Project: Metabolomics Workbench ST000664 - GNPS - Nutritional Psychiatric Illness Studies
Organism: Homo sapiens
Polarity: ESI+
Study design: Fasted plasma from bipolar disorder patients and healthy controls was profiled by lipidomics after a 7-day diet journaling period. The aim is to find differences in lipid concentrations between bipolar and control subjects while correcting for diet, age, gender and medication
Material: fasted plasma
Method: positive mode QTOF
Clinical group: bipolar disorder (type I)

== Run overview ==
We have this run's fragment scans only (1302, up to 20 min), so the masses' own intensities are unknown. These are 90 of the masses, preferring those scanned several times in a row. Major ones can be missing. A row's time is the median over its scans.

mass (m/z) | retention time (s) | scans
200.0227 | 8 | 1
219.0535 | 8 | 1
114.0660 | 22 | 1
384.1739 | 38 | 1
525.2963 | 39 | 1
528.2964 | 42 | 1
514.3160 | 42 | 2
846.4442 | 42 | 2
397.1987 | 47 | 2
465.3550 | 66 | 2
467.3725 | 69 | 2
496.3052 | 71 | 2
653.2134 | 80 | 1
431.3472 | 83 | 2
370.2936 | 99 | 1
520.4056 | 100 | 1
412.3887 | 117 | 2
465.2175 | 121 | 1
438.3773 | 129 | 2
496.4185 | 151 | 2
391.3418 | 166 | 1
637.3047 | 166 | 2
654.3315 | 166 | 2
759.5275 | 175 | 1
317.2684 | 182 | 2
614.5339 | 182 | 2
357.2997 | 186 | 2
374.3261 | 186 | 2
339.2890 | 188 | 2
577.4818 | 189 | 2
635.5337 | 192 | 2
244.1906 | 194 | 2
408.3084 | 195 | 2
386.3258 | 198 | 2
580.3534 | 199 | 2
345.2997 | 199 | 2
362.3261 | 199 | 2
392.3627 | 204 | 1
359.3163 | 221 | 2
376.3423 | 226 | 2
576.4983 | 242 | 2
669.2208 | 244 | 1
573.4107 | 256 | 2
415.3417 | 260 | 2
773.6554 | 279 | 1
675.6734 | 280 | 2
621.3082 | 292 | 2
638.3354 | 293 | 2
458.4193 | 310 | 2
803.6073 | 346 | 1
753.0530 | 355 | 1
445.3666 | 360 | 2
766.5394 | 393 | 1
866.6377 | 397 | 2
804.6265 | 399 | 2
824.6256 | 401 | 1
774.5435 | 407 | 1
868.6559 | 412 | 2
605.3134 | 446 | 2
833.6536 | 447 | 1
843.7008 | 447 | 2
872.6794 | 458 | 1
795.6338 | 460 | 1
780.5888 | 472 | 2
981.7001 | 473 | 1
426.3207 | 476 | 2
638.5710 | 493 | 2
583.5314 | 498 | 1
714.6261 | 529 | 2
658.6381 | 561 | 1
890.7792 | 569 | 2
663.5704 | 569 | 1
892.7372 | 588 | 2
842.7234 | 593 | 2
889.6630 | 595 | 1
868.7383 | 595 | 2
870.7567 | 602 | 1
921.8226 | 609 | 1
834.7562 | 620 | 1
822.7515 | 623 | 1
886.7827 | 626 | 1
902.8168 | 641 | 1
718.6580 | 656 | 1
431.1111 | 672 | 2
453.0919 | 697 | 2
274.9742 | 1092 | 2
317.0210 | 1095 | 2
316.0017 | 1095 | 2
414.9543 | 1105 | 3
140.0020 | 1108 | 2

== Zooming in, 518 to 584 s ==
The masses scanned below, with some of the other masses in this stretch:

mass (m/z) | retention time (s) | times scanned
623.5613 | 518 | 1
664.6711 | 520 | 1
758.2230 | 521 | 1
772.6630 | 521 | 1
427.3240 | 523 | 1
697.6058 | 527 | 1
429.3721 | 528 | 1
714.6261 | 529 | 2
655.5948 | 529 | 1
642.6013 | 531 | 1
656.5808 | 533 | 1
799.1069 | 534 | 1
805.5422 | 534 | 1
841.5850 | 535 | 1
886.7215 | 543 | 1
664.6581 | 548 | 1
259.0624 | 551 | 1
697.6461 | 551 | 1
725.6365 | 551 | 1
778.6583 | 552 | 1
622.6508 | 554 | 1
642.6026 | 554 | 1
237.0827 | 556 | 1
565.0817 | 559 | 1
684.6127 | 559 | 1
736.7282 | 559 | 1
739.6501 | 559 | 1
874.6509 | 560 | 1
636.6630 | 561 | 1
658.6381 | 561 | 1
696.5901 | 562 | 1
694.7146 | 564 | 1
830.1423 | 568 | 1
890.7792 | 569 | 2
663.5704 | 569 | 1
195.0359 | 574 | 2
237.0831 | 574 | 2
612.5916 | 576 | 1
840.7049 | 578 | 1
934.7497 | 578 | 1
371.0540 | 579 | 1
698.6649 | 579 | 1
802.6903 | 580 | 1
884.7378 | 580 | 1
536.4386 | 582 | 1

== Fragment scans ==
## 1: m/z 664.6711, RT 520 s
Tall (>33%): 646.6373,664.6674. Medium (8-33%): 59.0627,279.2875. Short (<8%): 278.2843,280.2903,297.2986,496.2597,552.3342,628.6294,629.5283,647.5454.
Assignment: Formula candidates: C47H86N+ 0.08. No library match.

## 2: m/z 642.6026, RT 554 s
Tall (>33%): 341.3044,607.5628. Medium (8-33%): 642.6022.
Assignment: Tentative composition C39H80NO5+.
Peak assignments: 341.3044 = C21H41O3+ | 607.5628 = C39H75O4+ (H2O + NH3 lost) | 642.6022 = precursor

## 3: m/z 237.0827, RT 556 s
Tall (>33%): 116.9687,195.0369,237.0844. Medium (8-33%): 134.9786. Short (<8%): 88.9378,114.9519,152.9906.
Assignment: Reads as inorganic or metal-containing ion.

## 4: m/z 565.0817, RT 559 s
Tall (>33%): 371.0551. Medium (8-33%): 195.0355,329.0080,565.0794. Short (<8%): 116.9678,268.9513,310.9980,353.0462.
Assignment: Formula candidates: C27H22N2O8PS+ 0.13. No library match.

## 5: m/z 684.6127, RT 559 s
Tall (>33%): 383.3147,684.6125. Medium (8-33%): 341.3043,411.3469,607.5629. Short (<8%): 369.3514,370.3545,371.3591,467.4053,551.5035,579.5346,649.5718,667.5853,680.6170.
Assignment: Tentative composition C41H82NO6+.
Peak assignments: 341.3043 = C21H41O3+ | 369.3514 = C27H45+ | 383.3147 = C23H43O4+ | 411.3469 = C25H47O4+ | 551.5035 = C35H67O4+ | 579.5346 = C37H71O4+ | 607.5629 = C39H75O4+ (C2H7NO2 lost) | 667.5853 = C41H79O6+ (NH3 lost) | 684.6125 = precursor

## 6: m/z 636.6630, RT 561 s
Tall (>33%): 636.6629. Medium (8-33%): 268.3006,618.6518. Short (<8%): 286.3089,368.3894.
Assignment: [M+H]+ of C42H85NO2; a weak lead is N-[(2S,3R)-3-hydroxyoctadecan-2-yl]tetracosanamide, CCCCCCCCCCCCCCCCCCCCCCCC(=O)NC(C)C(O)CCCCCCCCCCCCCCC or something close to it.
Peak assignments: 268.3006 = C18H38N+ | 286.3089 = C18H40NO+ | 368.3894 = C24H50NO+ | 618.6518 = C42H84NO+ (H2O lost) | 636.6629 = precursor

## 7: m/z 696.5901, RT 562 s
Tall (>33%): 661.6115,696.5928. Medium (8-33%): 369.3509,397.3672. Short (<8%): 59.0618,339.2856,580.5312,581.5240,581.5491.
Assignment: Ion formula C45H78NO4+; adduct and structure open. A better scan would help confirm this.

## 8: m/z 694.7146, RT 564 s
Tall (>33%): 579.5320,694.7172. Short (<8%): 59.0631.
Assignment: Reads as inorganic or metal-containing ion.

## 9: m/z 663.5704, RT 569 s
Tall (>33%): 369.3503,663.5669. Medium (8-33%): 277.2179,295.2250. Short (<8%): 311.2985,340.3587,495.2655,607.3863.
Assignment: Likely formula C45H74O3 ([M+H]+, ion C45H75O3+). Likely class: Steroids and steroid derivatives.
Chance of each structure for C45H74O3 [M+H]+: CCCCCc1oc(CCCCCCC(=O)OC2CCC3(C)C(=CCC4C3CCC3(C)C(C(C)CCCC(C)C)CCC43)C2)c(C)c1C (0.14) | not listed (0.86)
Peak assignments: 277.2179 = C18H29O2+ | 295.2250 = C18H31O3+ | 369.3503 = C27H45+ | 663.5669 = precursor

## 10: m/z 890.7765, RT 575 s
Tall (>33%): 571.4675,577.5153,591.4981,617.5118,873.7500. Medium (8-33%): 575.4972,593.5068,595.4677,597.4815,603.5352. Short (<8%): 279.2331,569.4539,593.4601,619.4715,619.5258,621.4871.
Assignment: Tentative composition C55H104NO7+.
Peak assignments: 577.5153 = C37H69O4+ | 591.4981 = C37H67O5+ | 603.5352 = C39H71O4+ | 617.5118 = C39H69O5+ | 873.7500 = C55H101O7+ (NH3 lost)

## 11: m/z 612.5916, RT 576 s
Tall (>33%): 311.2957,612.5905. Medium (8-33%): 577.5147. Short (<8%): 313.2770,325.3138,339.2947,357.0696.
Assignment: Likely formula C38H74O4 ([M+NH4]+, ion C38H78NO4+). Likely class: Fatty Acyls.
Chance of each structure for C38H74O4 [M+NH4]+: Glycol distearate, CCCCCCCCCCCCCCCCCC(=O)OCCOC(=O)CCCCCCCCCCCCCCCCC (0.28) | not listed (0.72)
Peak assignments: 311.2957 = C20H39O2+ | 612.5905 = precursor

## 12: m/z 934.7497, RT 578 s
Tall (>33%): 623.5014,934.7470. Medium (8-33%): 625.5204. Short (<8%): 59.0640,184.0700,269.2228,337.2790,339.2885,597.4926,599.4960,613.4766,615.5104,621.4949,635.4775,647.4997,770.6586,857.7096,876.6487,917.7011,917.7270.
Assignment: Likely formula C59H96O7 ([M+NH4]+, ion C59H100NO7+). Likely class: Glycerolipids.
Peak assignments: 339.2885 = C21H39O3+ | 615.5104 = C43H67O2+ | 623.5014 = C41H67O4+ | 625.5204 = C41H69O4+ | 647.4997 = C43H67O4+ | 917.7270 = C59H97O7+ (NH3 lost) | 934.7470 = precursor

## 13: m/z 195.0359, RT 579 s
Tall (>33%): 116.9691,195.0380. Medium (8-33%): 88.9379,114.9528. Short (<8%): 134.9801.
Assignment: Reads as inorganic or metal-containing ion.

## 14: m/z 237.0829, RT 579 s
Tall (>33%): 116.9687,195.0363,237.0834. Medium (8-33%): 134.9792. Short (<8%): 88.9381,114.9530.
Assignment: Reads as inorganic or metal-containing ion.

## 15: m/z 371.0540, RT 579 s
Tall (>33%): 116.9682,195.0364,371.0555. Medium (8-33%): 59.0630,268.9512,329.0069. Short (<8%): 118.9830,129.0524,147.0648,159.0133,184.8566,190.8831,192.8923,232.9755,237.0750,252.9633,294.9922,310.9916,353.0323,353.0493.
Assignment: Reads as metal adduct ion.

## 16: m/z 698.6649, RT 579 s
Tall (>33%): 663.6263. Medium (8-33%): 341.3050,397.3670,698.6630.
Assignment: Tentative composition C43H88NO5+.
Peak assignments: 341.3050 = C21H41O3+ | 397.3670 = C25H49O3+ | 663.6263 = C43H83O4+ (H2O + NH3 lost) | 698.6630 = precursor

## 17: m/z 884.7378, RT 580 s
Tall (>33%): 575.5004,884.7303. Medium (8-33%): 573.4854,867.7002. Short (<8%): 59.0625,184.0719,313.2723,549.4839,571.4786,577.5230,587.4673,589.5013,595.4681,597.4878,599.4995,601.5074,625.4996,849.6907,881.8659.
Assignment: Tentative composition C55H98NO7+.
Peak assignments: 313.2723 = C19H37O3+ | 549.4839 = C35H65O4+ | 573.4854 = C37H65O4+ | 575.5004 = C37H67O4+ | 587.4673 = C37H63O5+ | 589.5013 = C34H69O7+ | 597.4878 = C39H65O4+ | 599.4995 = C39H67O4+ | 884.7303 = precursor

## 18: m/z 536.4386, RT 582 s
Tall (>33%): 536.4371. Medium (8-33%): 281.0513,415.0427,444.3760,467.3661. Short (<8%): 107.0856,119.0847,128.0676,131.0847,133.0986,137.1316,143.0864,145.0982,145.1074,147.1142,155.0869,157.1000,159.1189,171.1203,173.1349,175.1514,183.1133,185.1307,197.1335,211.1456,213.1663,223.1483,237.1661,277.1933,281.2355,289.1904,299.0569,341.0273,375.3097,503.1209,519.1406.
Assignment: Fragments with one fitting formula: 155.0869 C12H11+, 145.1074 C5H13N4O+, 143.0864 C11H11+, 107.0856 C8H11+. No formula scored well. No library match.

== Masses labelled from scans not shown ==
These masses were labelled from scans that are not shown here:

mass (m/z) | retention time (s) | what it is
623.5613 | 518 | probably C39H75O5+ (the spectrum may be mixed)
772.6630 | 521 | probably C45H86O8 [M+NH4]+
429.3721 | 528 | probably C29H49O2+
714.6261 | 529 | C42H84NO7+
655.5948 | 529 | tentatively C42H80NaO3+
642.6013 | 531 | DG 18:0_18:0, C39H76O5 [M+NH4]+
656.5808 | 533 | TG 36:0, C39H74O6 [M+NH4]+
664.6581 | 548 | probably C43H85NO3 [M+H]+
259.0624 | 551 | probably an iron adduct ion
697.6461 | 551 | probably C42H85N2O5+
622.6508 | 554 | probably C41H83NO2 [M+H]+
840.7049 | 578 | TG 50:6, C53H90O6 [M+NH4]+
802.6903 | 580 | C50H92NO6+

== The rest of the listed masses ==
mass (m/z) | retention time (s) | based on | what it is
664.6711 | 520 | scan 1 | unlabelled
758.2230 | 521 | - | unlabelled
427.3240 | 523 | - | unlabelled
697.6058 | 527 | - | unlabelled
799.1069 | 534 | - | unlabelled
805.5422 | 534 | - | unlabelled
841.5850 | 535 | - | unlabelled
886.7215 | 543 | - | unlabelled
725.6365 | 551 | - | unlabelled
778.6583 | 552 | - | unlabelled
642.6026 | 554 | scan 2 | tentatively C39H80NO5+
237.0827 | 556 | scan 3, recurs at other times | probably an inorganic or metal-containing ion (perhaps background, or a peak's tail)
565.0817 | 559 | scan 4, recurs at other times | unlabelled (perhaps background, or a peak's tail)
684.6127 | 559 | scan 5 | tentatively C41H82NO6+
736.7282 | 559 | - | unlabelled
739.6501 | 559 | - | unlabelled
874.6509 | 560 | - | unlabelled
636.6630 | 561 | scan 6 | tentatively N-[(2S,3R)-3-hydroxyoctadecan-2-yl]tetracosanamide or an isomer, C42H85NO2 [M+H]+
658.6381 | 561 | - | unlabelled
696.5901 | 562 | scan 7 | probably C45H78NO4+
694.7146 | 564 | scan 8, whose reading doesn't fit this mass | unlabelled
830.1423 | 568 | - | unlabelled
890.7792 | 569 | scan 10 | tentatively C55H104NO7+
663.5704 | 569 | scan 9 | probably C45H74O3 [M+H]+
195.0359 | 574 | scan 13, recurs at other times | probably an inorganic or metal-containing ion (perhaps background, or a peak's tail)
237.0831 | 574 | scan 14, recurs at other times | probably an inorganic or metal-containing ion (perhaps background, or a peak's tail)
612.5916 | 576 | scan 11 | probably C38H74O4 [M+NH4]+
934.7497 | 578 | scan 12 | probably C59H96O7 [M+NH4]+
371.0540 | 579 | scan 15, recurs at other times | probably a metal adduct ion (perhaps background, or a peak's tail)
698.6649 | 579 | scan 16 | tentatively C43H88NO5+
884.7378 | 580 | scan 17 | tentatively C55H98NO7+
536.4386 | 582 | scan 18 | unlabelled